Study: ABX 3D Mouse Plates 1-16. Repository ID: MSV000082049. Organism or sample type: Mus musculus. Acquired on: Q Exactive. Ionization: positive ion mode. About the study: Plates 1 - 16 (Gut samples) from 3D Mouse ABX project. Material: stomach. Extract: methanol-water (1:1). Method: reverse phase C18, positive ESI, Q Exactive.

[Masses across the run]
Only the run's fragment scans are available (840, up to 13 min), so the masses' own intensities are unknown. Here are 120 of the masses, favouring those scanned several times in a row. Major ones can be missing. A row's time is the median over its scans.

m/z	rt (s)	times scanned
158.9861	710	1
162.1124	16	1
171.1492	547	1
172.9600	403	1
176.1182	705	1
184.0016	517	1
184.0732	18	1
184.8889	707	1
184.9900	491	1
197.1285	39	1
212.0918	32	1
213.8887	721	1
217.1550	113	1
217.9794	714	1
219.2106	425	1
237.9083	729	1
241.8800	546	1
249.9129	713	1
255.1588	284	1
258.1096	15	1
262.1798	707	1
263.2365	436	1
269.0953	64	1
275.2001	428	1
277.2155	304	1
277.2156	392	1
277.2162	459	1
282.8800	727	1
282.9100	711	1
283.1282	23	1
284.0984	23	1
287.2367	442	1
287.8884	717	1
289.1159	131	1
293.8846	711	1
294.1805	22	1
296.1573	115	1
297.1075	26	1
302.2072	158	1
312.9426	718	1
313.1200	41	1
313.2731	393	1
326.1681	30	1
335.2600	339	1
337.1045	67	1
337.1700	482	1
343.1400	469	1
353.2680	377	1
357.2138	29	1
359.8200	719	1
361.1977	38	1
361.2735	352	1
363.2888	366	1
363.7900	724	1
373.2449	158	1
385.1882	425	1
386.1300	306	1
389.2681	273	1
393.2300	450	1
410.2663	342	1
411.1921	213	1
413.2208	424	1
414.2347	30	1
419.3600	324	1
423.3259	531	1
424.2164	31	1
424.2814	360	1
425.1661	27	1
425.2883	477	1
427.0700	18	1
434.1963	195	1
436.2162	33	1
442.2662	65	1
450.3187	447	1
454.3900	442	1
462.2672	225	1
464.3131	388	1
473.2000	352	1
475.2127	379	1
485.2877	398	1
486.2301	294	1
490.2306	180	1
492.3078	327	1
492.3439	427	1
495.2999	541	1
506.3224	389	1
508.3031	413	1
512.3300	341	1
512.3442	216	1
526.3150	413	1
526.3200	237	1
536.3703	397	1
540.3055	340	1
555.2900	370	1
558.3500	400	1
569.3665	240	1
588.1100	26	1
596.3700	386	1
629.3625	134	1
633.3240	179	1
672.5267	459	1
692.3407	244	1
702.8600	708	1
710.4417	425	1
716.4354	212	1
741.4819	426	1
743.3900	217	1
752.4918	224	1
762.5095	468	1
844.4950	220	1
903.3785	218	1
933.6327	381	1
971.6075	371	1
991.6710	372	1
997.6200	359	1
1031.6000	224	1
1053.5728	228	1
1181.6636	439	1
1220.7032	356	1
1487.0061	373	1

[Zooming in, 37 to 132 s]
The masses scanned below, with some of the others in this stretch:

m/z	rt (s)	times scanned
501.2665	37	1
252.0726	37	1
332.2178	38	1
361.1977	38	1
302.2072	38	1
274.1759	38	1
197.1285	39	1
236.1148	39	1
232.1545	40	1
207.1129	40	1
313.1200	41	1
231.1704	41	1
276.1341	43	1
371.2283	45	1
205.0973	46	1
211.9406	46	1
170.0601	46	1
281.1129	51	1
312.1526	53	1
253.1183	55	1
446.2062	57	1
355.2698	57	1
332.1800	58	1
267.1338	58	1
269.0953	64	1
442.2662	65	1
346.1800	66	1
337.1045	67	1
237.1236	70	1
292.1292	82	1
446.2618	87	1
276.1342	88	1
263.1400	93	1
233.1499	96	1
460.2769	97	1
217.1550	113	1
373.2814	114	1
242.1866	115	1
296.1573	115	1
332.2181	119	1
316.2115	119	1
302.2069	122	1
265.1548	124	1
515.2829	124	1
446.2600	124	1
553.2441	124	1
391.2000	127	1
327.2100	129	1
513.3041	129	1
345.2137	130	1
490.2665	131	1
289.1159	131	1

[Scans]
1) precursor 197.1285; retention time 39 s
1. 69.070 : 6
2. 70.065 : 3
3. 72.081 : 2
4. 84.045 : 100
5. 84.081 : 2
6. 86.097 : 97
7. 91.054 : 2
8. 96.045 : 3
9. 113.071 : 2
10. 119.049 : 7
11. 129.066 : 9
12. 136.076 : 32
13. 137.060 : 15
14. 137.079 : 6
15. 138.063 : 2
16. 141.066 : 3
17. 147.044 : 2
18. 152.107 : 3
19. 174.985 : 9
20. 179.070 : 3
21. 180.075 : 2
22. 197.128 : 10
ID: Composition C10H17N2O2+; not identified further.
Ranked candidates: N-(2-hydroxy-3-methylbutyl)-5-oxopyrrolidine-2-carboxamide, CC(C)C(O)CNC(=O)C1CCC(=O)N1 as [M+H-H2O]+: 0.06 | Fasoracetam, O=C1CCC(C(=O)N2CCCCC2)N1 as [M+H]+: 0.06 | N-(3-hydroxypentyl)-5-oxopyrrolidine-2-carboxamide, CCC(O)CCNC(=O)C1CCC(=O)N1 as [M+H-H2O]+: 0.03 | other: 0.85
Peak assignments: 69.070 C5H9+ (loss of C5H8N2O2) | 84.045 C4H6NO+ (loss of C6H11NO) | 86.097 C5H12N+ (loss of C5H5NO2) | 119.049 C8H7O+ | 129.066 C5H9N2O2+ (loss of C5H8) | 136.076 C8H10NO+ (loss of C2H7NO) | 137.060 C8H9O2+ (loss of C2H8N2) | 197.128 C10H17N2O2+ precursor

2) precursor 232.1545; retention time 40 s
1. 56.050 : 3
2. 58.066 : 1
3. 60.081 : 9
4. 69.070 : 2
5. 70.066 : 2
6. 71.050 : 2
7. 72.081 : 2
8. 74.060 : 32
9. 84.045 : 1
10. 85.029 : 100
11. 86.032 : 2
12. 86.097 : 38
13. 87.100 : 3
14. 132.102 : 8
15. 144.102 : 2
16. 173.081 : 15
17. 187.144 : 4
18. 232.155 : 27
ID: Lipid: CAR 4:0 (C11H21NO4, [M+H]+).
Peak assignments: 60.081 C3H10N+ (loss of C8H12O4) | 74.060 C3H8NO+ (loss of C8H14O3) | 85.029 C4H5O2+ (loss of C7H17NO2) | 86.097 C5H12N+ (loss of C6H10O4) | 132.102 C6H14NO2+ (loss of C5H8O2) | 173.081 C8H13O4+ (loss of C3H9N) | 232.155 C11H22NO4+ precursor

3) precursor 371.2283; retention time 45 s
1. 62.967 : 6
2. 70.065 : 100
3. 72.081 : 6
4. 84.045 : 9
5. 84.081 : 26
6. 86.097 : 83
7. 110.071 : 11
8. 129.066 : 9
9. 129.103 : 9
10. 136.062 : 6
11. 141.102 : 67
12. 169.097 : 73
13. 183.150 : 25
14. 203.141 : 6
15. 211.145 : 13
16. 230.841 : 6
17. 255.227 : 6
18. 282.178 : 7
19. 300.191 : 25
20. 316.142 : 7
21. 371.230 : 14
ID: Likely formula C17H30N4O5 ([M+H]+, ion C17H31N4O5+). Class: Polypeptides.
Ranked candidates for C17H30N4O5 [M+H]+: CCC(C)C(NC(=O)C1CCCN1C(=O)C(C)N)C(=O)NC(C)C(=O)O (in silico): 0.19 | other: 0.81
Peak assignments: 70.065 C4H8N+ | 72.081 C4H10N+ | 84.045 C4H6NO+ | 84.081 C5H10N+ | 86.097 C5H12N+ | 110.071 C5H8N3+ | 129.066 C5H9N2O2+ | 129.103 C6H13N2O+ | 141.102 C7H13N2O+ | 169.097 C8H13N2O2+ | 183.150 C10H19N2O+ (loss of C7H12N2O4) | 211.145 C11H19N2O2+ (loss of C6H12N2O3) | 300.191 C14H26N3O4+ (loss of C3H5NO) | 371.230 C17H31N4O5+ precursor

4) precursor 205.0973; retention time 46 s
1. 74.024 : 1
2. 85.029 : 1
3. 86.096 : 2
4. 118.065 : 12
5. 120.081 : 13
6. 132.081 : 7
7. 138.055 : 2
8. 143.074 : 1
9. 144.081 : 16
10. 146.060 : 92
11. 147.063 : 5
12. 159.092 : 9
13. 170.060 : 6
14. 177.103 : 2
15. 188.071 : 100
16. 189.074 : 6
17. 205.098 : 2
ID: Level 2: Tryptophan | C11H12N2O2 | [M+H]+ | NC(Cc1c[nH]c2ccccc12)C(=O)O Ambiguous: O=C(O)CNCc1c[nH]c2ccccc12 fits too.
Peak assignments: 74.024 C2H4NO2+ (loss of C9H9N) | 118.065 C8H8N+ (loss of C3H5NO2) | 132.081 C9H10N+ (loss of C2H3NO2) | 144.081 C10H10N+ (loss of CH3NO2) | 146.060 C9H8NO+ (loss of C2H5NO) | 159.092 C10H11N2+ (loss of CH2O2) | 170.060 C11H8NO+ (loss of H2O + NH3) | 188.071 C11H10NO2+ (loss of NH3) | 205.098 C11H13N2O2+ precursor

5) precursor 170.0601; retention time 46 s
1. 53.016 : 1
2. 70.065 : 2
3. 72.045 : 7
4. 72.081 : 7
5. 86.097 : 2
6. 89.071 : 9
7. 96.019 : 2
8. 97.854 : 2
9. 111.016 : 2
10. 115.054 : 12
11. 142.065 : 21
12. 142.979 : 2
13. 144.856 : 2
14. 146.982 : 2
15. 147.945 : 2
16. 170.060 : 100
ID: Composition C11H8NO+; not identified further.
Ranked candidates for C11H9NO2 [M+H-H2O]+: Indoleacrylic acid, O=C(O)C=Cc1c[nH]c2ccccc12: 0.49 | 3-amino-2-naphthoic acid, Nc1cc2ccccc2cc1C(=O)O: 0.09 | other: 0.42
Peak assignments: 115.054 C9H7+ (loss of C2HNO) | 142.065 C10H8N+ (loss of CO) | 170.060 C11H8NO+ precursor

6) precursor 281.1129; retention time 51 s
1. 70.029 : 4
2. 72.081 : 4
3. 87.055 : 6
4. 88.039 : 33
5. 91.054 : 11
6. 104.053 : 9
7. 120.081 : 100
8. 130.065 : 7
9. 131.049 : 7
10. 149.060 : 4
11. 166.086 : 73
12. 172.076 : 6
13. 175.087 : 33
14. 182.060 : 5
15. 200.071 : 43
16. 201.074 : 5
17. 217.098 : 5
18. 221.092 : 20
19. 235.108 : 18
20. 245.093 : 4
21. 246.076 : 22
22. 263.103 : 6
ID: Putatively Asp-Phe (C13H16N2O5, [M+H]+): NC(CC(=O)O)C(O)=NC(Cc1ccccc1)C(=O)O.
Peak assignments: 70.029 C3H4NO+ | 88.039 C3H6NO2+ (loss of C10H11NO3) | 91.054 C7H7+ benzyl/tropylium | 120.081 C8H10N+ phenylalanine immonium | 130.065 C9H8N+ (loss of C4H9NO5) | 131.049 C9H7O+ (loss of C4H10N2O4) | 149.060 C9H9O2+ (piece *C(Cc1ccccc1)C(=O)O) | 166.086 C9H12NO2+ (loss of C4H5NO3) | 172.076 C11H10NO+ (loss of C2H7NO4) | 175.087 C10H11N2O+ (loss of C3H6O4) | 182.060 C12H8NO+ | 200.071 C12H10NO2+ | 217.098 C12H13N2O2+ (loss of CH2O2 + H2O) | 221.092 C11H13N2O3+ (piece *C(N)C(O)=NC(Cc1ccccc1)C(=O)O) | 235.108 C12H15N2O3+ (loss of CH2O2) | 245.093 C13H13N2O3+ (loss of 2 H2O) | 246.076 C13H12NO4+ (loss of H2O + NH3) | 263.103 C13H15N2O4+ (loss of H2O)

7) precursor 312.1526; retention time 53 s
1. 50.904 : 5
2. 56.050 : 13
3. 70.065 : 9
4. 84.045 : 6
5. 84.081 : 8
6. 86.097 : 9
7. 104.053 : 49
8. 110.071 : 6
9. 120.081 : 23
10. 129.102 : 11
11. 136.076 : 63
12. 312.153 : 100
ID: Composition C9H22N5O7+; not identified further. Possibly formed in the source.
Peak assignments: 56.050 C3H6N+ | 70.065 C4H8N+ | 84.045 C4H6NO+ | 84.081 C5H10N+ | 86.097 C5H12N+ | 110.071 C5H8N3+ | 129.102 C6H13N2O+ (loss of C3H9N3O6) | 312.153 C9H22N5O7+ precursor

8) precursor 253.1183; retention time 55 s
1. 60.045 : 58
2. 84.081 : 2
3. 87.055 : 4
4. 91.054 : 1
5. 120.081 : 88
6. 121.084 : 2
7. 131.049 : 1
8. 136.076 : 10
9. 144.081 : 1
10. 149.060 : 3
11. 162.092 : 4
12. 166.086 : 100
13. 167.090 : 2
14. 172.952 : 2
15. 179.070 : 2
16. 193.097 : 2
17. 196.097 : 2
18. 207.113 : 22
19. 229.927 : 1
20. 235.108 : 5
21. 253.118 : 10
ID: C12H16N2O4, seen as [M+H]+. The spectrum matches Ser-phe, NC(CO)C(=O)NC(Cc1ccccc1)C(=O)O (MSI level 2).
Peak assignments: 60.045 C2H6NO+ (loss of C10H11NO3) | 84.081 C5H10N+ (loss of C7H7NO4) | 87.055 C3H7N2O+ (loss of C9H10O3) | 120.081 C8H10N+ phenylalanine immonium | 131.049 C9H7O+ (loss of C3H10N2O3) | 136.076 C8H10NO+ (loss of C4H7NO3) | 144.081 C10H10N+ (loss of C2H7NO4) | 149.060 C9H9O2+ (piece *C(Cc1ccccc1)C(=O)O) | 162.092 C10H12NO+ (loss of C2H5NO3) | 166.086 C9H12NO2+ (piece *NC(Cc1ccccc1)C(=O)O) | 207.113 C11H15N2O2+ (loss of CH2O2) | 235.108 C12H15N2O3+ (loss of H2O) | 253.118 C12H17N2O4+ precursor

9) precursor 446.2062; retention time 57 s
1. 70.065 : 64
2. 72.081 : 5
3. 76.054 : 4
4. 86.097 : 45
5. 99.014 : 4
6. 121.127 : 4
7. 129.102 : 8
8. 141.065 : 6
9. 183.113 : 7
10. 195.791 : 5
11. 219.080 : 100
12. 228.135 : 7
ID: By mass alone: 141.065 C6H9N2O2+, 129.102 C6H13N2O+, 86.097 C5H12N+, 70.065 C4H8N+. Possible markers: 86.097 (leucine or isoleucine immonium), 70.065 (proline immonium). Formula candidates: C26H28N3O4+ 0.19. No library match.

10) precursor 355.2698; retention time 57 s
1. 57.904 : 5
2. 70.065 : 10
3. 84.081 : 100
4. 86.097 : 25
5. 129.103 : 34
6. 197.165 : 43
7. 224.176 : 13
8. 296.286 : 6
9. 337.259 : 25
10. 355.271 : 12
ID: Composition C18H35N4O3+; not identified further.
Peak assignments: 70.065 C4H8N+ | 84.081 C5H10N+ | 86.097 C5H12N+ | 129.103 C6H13N2O+ | 197.165 C11H21N2O+ (loss of C7H14N2O2) | 224.176 C12H22N3O+ (loss of C6H13NO2) | 337.259 C18H33N4O2+ (loss of H2O) | 355.271 C18H35N4O3+ precursor

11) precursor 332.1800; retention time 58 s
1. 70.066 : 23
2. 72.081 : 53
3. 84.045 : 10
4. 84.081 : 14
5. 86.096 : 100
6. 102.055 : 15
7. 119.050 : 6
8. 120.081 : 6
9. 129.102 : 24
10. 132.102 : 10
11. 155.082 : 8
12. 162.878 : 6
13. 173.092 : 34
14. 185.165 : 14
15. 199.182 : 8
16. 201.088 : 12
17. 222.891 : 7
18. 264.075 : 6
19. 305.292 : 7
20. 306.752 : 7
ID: Likely formula C14H25N3O6 ([M+H]+, ion C14H26N3O6+).
Ranked candidates for C14H25N3O6 [M+H]+: Glu-Ala-Leu, CC(C)CC(NC(=O)C(C)NC(=O)C(N)CCC(=O)O)C(=O)O: 0.17 | Glu-Ala-Ile, CCC(C)C(NC(=O)C(C)NC(=O)C(N)CCC(=O)O)C(=O)O: 0.12 | other: 0.71
Peak assignments: 70.066 C4H8N+ | 72.081 C4H10N+ | 84.045 C4H6NO+ | 84.081 C5H10N+ | 86.096 C5H12N+ | 102.055 C4H8NO2+ | 119.050 C8H7O+ | 120.081 C8H10N+ | 129.102 C6H13N2O+ | 132.102 C6H14NO2+ | 155.082 C7H11N2O2+ (loss of C7H15NO4) | 173.092 C7H13N2O3+ (loss of C7H13NO3) | 185.165 C10H21N2O+ (loss of C4H5NO5) | 201.088 C8H13N2O4+ (loss of C6H13NO2)

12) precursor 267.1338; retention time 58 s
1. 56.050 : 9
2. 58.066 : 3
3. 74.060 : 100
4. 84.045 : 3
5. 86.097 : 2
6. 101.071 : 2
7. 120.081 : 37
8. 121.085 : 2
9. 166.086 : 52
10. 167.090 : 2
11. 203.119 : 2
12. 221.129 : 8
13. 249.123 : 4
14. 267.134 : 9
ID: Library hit: H-Thr-Phe-OH; C13H18N2O4; [M+H]+; CC(O)C(N)C(=O)NC(Cc1ccccc1)C(=O)O.
Peak assignments: 56.050 C3H6N+ | 58.066 C3H8N+ | 74.060 C3H8NO+ (loss of C10H11NO3) | 84.045 C4H6NO+ (loss of C9H13NO3) | 86.097 C5H12N+ (loss of C8H7NO4) | 101.071 C4H9N2O+ (loss of C9H10O3) | 120.081 C8H10N+ phenylalanine immonium | 166.086 C9H12NO2+ (piece *NC(Cc1ccccc1)C(=O)O) | 203.119 C12H15N2O+ (loss of CH2O2 + H2O) | 221.129 C12H17N2O2+ (loss of CH2O2) | 249.123 C13H17N2O3+ (loss of H2O) | 267.134 C13H19N2O4+ precursor

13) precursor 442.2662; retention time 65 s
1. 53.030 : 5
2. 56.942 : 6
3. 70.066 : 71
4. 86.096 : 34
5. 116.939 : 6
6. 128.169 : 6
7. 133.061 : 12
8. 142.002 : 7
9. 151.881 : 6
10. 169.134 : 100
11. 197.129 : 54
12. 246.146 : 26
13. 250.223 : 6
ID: Likely formula C20H35N5O6 ([M+H]+, ion C20H36N5O6+).
Ranked candidates for C20H35N5O6 [M+H]+: CC(C)CC(NC(=O)C(NC(=O)C1CCCN1)C(C)C)C(=O)NC(CC(N)=O)C(=O)O (in silico): 0.10 | CCC(C)C(NC(=O)C(NC(=O)C1CCCN1)C(C)C)C(=O)NC(CC(N)=O)C(=O)O (in silico): 0.05 | other: 0.85
Peak assignments: 70.066 C4H8N+ | 86.096 C5H12N+ | 133.061 C4H9N2O3+ | 169.134 C9H17N2O+ | 197.129 C10H17N2O2+ | 246.146 C10H20N3O4+ (loss of C10H16N2O2) | 250.223 C10H28N5O2+ (loss of C10H8O4)

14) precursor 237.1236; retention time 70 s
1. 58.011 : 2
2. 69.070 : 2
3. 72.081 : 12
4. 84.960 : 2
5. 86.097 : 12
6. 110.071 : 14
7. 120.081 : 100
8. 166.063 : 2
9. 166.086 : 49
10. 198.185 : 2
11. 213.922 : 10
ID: Likely formula C12H16N2O3 ([M+H]+, ion C12H17N2O3+).
Ranked candidates for C12H16N2O3 [M+H]+: Ala-phe, CC(N)C(=O)NC(Cc1ccccc1)C(=O)O: 0.30 | other: 0.70
Peak assignments: 72.081 C4H10N+ (loss of C8H7NO3) | 86.097 C5H12N+ (loss of C7H5NO3) | 120.081 C8H10N+ (loss of C4H7NO3) | 166.086 C9H12NO2+ (loss of C3H5NO)

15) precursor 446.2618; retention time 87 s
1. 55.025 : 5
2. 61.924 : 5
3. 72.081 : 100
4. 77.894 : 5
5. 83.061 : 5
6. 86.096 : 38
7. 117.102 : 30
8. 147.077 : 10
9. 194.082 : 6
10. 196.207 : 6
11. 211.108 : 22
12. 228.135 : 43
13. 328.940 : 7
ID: Likely formula C19H35N5O7 ([M+H]+, ion C19H36N5O7+).
Ranked candidates for C19H35N5O7 [M+H]+: CC(C)CC(NC(=O)C(CO)NC(=O)C(CCC(N)=O)NC(=O)C(N)C(C)C)C(=O)O (in silico): 0.10 | CCC(C)C(NC(=O)C(CO)NC(=O)C(CCC(N)=O)NC(=O)C(N)C(C)C)C(=O)O (in silico): 0.05 | other: 0.85
Peak assignments: 72.081 C4H10N+ | 83.061 C4H7N2+ | 86.096 C5H12N+ | 117.102 C5H13N2O+ | 147.077 C5H11N2O3+ | 194.082 C10H12NO3+ | 211.108 C10H15N2O3+ | 228.135 C10H18N3O3+

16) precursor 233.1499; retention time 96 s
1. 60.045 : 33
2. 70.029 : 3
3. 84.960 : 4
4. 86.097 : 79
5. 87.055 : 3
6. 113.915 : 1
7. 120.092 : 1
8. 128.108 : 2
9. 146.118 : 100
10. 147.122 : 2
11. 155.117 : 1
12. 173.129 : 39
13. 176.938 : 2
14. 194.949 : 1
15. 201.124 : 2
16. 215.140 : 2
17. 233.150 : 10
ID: Likely formula C10H20N2O4 ([M+H]+, ion C10H21N2O4+). Class: Carboxylic acids and derivatives.
Ranked candidates for C10H20N2O4 [M+H]+: CCC(C)C(NC(=O)C(N)CO)C(=O)OC (in silico): 0.12 | other: 0.88
Peak assignments: 60.045 C2H6NO+ (loss of C8H15NO3) | 86.097 C5H12N+ (loss of C5H9NO4) | 146.118 C7H16NO2+ (loss of C3H5NO2) | 173.129 C8H17N2O2+ (loss of C2H4O2) | 233.150 C10H21N2O4+ precursor

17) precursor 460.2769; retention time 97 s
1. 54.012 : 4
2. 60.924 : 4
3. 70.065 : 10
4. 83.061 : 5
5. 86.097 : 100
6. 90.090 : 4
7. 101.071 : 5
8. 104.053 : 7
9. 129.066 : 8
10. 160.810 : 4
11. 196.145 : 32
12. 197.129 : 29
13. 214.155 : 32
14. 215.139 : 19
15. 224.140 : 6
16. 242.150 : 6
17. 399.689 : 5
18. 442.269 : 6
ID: Likely formula C20H37N5O7 ([M+H]+, ion C20H38N5O7+).
Peak assignments: 70.065 C4H8N+ | 83.061 C4H7N2+ | 86.097 C5H12N+ | 101.071 C4H9N2O+ | 129.066 C5H9N2O2+ | 196.145 C10H18N3O+ | 197.129 C10H17N2O2+ | 214.155 C10H20N3O2+ | 215.139 C10H19N2O3+ | 224.140 C11H18N3O2+ | 242.150 C11H20N3O3+

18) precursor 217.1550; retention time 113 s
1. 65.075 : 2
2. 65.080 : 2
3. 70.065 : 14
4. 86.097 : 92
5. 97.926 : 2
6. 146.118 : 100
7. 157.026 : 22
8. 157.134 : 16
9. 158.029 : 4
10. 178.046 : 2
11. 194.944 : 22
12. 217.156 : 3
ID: Likely formula C10H20N2O3 ([M+H]+, ion C10H21N2O3+).
Peak assignments: 70.065 C4H8N+ (loss of C6H13NO3) | 86.097 C5H12N+ (loss of C5H9NO3) | 146.118 C7H16NO2+ (loss of C3H5NO) | 157.134 C8H17N2O+ (loss of C2H4O2) | 217.156 C10H21N2O3+ precursor

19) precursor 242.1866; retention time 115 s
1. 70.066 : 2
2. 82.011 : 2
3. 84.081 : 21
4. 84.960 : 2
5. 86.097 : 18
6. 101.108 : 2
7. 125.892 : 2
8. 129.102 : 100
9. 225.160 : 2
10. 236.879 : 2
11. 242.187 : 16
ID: Composition C12H24N3O2+; not identified further. Class: Carboxylic acids and derivatives.
Ranked candidates: isoleucyl-lysine, CCC(C)C(N)C(=O)NC(CCCCN)C(=O)O as [M+H-H2O]+: 0.09 | 3-(4-aminobutyl)-6-(2-methylpropyl)piperazine-2,5-dione, CC(C)CC1NC(=O)C(CCCCN)NC1=O as [M+H]+: 0.08 | other: 0.83
Peak assignments: 84.081 C5H10N+ (loss of C7H14N2O2) | 86.097 C5H12N+ (loss of C7H12N2O2) | 129.102 C6H13N2O+ (loss of C6H11NO) | 242.187 C12H24N3O2+ precursor

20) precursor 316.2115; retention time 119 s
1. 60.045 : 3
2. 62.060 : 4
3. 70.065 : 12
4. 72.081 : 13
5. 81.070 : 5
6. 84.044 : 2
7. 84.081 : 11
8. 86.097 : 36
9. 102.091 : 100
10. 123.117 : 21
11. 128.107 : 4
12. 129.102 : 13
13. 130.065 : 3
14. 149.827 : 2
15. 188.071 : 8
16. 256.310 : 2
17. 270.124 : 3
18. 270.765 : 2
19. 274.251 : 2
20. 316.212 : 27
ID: Likely formula C16H29NO5 ([M+H]+, ion C16H30NO5+). Class: Fatty Acyls.
Ranked candidates for C16H29NO5 [M+H]+: COC(=O)CCC(=O)OCCN1C(C)(C)CC(O)CC1(C)C: 0.10 | CC1(C)CC(OC(=O)CCCC(=O)O)CC(C)(C)N1CCO (in silico): 0.04 | COC(=O)CCC(=O)OC1CC(C)(C)N(CCO)C(C)(C)C1 (in silico): 0.04 | other: 0.82
Peak assignments: 70.065 C4H8N+ | 72.081 C4H10N+ | 81.070 C6H9+ | 84.081 C5H10N+ | 86.097 C5H12N+ | 102.091 C5H12NO+ | 123.117 C9H15+ (loss of C7H15NO5) | 316.212 C16H30NO5+ precursor

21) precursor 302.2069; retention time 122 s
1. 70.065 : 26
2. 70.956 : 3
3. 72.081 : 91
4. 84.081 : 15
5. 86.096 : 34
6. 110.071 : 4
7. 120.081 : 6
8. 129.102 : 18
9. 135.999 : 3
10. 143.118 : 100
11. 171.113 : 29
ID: Likely formula C14H27N3O4 ([M+H]+, ion C14H28N3O4+).
Ranked candidates for C14H27N3O4 [M+H]+: Ala-Val-Ile, CCC(C)C(NC(=O)C(NC(=O)C(C)N)C(C)C)C(=O)O: 0.17 | Ala-Val-Leu, CC(C)CC(NC(=O)C(NC(=O)C(C)N)C(C)C)C(=O)O: 0.12 | other: 0.71
Peak assignments: 70.065 C4H8N+ | 72.081 C4H10N+ | 84.081 C5H10N+ | 86.096 C5H12N+ | 110.071 C5H8N3+ (loss of C9H20O4) | 120.081 C8H10N+ | 129.102 C6H13N2O+ (loss of C8H15NO3) | 143.118 C7H15N2O+ (loss of C7H13NO3) | 171.113 C8H15N2O2+ (loss of C6H13NO2)

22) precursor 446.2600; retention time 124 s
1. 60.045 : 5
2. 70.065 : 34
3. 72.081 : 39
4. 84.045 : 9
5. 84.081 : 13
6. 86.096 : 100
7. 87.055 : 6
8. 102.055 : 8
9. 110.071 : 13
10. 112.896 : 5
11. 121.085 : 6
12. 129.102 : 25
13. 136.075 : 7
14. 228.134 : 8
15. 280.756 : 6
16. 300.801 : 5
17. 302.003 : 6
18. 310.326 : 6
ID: Likely formula C19H35N5O7 ([M+H]+, ion C19H36N5O7+). Class: Polypeptides. A better scan would help confirm this.
Peak assignments: 60.045 C2H6NO+ | 70.065 C4H8N+ | 72.081 C4H10N+ | 84.045 C4H6NO+ | 84.081 C5H10N+ | 86.096 C5H12N+ | 87.055 C3H7N2O+ | 102.055 C4H8NO2+ | 110.071 C5H8N3+ | 129.102 C6H13N2O+ | 136.075 C8H10NO+ | 228.134 C10H18N3O3+

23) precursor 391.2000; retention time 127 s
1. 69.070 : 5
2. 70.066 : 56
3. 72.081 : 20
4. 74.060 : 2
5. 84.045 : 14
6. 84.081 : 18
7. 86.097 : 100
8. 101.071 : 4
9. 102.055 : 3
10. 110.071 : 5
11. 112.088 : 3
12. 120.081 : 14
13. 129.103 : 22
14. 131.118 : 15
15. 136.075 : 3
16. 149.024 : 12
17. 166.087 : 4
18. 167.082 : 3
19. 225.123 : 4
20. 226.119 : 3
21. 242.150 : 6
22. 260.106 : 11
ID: Likely formula C16H30N4O5S ([M+H]+, ion C16H31N4O5S+).
Ranked candidates for C16H30N4O5S [M+H]+: Ile-Gln-Met, CCC(C)C(N)C(=O)NC(CCC(N)=O)C(=O)NC(CCSC)C(=O)O: 0.18 | Leu-Gln-Met, CSCCC(NC(=O)C(CCC(N)=O)NC(=O)C(N)CC(C)C)C(=O)O: 0.05 | other: 0.77
Peak assignments: 69.070 C5H9+ | 70.066 C4H8N+ | 72.081 C4H10N+ | 84.045 C4H6NO+ | 84.081 C5H10N+ | 86.097 C5H12N+ | 101.071 C4H9N2O+ | 110.071 C5H8N3+ | 120.081 C8H10N+ | 129.103 C6H13N2O+ | 131.118 C6H15N2O+ | 149.024 C8H5O3+ | 225.123 C11H17N2O3+ (loss of C5H14N2O2S) | 242.150 C11H20N3O3+ (loss of C5H11NO2S) | 260.106 C10H18N3O3S+ (loss of C6H13NO2)

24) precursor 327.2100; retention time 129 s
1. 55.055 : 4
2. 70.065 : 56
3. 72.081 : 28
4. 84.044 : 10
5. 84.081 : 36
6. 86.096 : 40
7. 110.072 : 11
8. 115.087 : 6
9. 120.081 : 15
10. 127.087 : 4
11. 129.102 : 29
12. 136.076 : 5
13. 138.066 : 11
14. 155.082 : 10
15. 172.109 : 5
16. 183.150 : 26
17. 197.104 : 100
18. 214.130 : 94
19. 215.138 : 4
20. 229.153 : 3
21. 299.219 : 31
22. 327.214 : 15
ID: Best ion formula, uncertain: C16H28N3O4+. The selected precursor is its M+1 isotope peak.

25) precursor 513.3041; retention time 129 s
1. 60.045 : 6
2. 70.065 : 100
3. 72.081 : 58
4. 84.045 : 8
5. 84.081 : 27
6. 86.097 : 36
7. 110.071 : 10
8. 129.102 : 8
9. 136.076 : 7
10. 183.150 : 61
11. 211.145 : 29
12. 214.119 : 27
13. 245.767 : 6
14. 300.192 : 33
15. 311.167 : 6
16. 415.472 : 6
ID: Likely formula C23H40N6O7 ([M+H]+, ion C23H41N6O7+).
Peak assignments: 60.045 C2H6NO+ | 70.065 C4H8N+ | 72.081 C4H10N+ | 84.045 C4H6NO+ | 84.081 C5H10N+ | 86.097 C5H12N+ | 110.071 C5H8N3+ | 129.102 C6H13N2O+ | 136.076 C8H10NO+ | 183.150 C10H19N2O+ | 211.145 C11H19N2O2+ | 214.119 C9H16N3O3+ | 300.192 C14H26N3O4+ | 311.167 C9H23N6O6+

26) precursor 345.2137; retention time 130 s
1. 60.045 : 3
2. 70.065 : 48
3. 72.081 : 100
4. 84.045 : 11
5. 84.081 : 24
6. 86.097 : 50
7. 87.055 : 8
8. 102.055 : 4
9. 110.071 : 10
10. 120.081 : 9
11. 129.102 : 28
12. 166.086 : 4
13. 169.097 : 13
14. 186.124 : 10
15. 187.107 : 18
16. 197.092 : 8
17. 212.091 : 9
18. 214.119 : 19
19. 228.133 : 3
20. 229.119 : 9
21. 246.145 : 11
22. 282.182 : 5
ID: Likely formula C15H28N4O5 ([M+H]+, ion C15H29N4O5+).
Ranked candidates for C15H28N4O5 [M+H]+: Val-Asn-Ile, CCC(C)C(NC(=O)C(CC(N)=O)NC(=O)C(N)C(C)C)C(=O)O: 0.15 | other: 0.85
Peak assignments: 70.065 C4H8N+ | 72.081 C4H10N+ | 84.045 C4H6NO+ | 84.081 C5H10N+ | 86.097 C5H12N+ | 87.055 C3H7N2O+ | 110.071 C5H8N3+ | 120.081 C8H10N+ | 129.102 C6H13N2O+ | 166.086 C9H12NO2+ (loss of C6H17N3O3) | 169.097 C8H13N2O2+ (loss of C7H16N2O3) | 186.124 C8H16N3O2+ (loss of C7H13NO3) | 187.107 C8H15N2O3+ (loss of C7H14N2O2) | 197.092 C9H13N2O3+ (loss of C6H16N2O2) | 212.091 C10H14NO4+ (loss of C5H15N3O) | 214.119 C9H16N3O3+ (loss of C6H13NO2) | 229.119 C10H17N2O4+ (loss of C5H12N2O) | 246.145 C10H20N3O4+ (loss of C5H9NO) | 282.182 C14H24N3O3+ (loss of CH5NO2)

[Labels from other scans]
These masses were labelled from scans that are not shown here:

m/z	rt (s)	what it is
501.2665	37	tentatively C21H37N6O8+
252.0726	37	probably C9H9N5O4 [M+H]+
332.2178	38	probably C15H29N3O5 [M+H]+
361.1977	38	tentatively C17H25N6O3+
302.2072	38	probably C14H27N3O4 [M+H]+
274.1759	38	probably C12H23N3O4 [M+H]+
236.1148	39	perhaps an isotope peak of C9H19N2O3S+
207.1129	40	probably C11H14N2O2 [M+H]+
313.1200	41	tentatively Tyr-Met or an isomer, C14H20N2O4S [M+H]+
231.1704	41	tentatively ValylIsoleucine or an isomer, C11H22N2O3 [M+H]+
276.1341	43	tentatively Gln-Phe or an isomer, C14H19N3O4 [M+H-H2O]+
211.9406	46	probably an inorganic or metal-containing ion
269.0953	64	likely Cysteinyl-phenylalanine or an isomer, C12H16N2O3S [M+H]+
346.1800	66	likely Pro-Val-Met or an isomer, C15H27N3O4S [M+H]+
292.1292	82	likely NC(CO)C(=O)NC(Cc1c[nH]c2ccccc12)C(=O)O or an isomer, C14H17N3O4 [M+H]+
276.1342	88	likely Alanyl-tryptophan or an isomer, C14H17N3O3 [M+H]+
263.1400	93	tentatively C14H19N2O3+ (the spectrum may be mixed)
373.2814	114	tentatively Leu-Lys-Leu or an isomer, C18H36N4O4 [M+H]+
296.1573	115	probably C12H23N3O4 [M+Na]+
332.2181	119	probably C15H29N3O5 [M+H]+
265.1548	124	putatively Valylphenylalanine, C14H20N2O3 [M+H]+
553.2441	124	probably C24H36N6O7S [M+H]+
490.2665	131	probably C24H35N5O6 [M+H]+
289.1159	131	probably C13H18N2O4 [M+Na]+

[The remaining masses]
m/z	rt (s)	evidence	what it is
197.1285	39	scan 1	C10H17N2O2+
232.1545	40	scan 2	CAR 4:0, C11H21NO4 [M+H]+
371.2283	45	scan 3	probably C17H30N4O5 [M+H]+
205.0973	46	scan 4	putatively Tryptophan or an isomer, C11H12N2O2 [M+H]+
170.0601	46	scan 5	C11H8NO+
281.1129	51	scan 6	putatively Asp-Phe, C13H16N2O5 [M+H]+
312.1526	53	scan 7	probably C9H22N5O7+
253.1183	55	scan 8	putatively Ser-phe, C12H16N2O4 [M+H]+
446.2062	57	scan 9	not assigned
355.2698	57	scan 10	C18H35N4O3+
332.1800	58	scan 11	probably C14H25N3O6 [M+H]+
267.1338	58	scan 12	putatively H-Thr-Phe-OH, C13H18N2O4 [M+H]+
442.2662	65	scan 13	probably C20H35N5O6 [M+H]+
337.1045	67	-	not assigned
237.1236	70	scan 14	probably C12H16N2O3 [M+H]+
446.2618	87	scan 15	probably C19H35N5O7 [M+H]+
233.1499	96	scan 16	probably C10H20N2O4 [M+H]+
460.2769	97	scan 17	probably C20H37N5O7 [M+H]+
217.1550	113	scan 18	probably C10H20N2O3 [M+H]+
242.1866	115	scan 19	C12H24N3O2+
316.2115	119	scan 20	probably C16H29NO5 [M+H]+
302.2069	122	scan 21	probably C14H27N3O4 [M+H]+
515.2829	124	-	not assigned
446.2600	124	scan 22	probably C19H35N5O7 [M+H]+
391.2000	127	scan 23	probably C16H30N4O5S [M+H]+
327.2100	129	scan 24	perhaps an isotope peak of C16H28N3O4+
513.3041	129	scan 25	probably C23H40N6O7 [M+H]+
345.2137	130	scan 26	probably C15H28N4O5 [M+H]+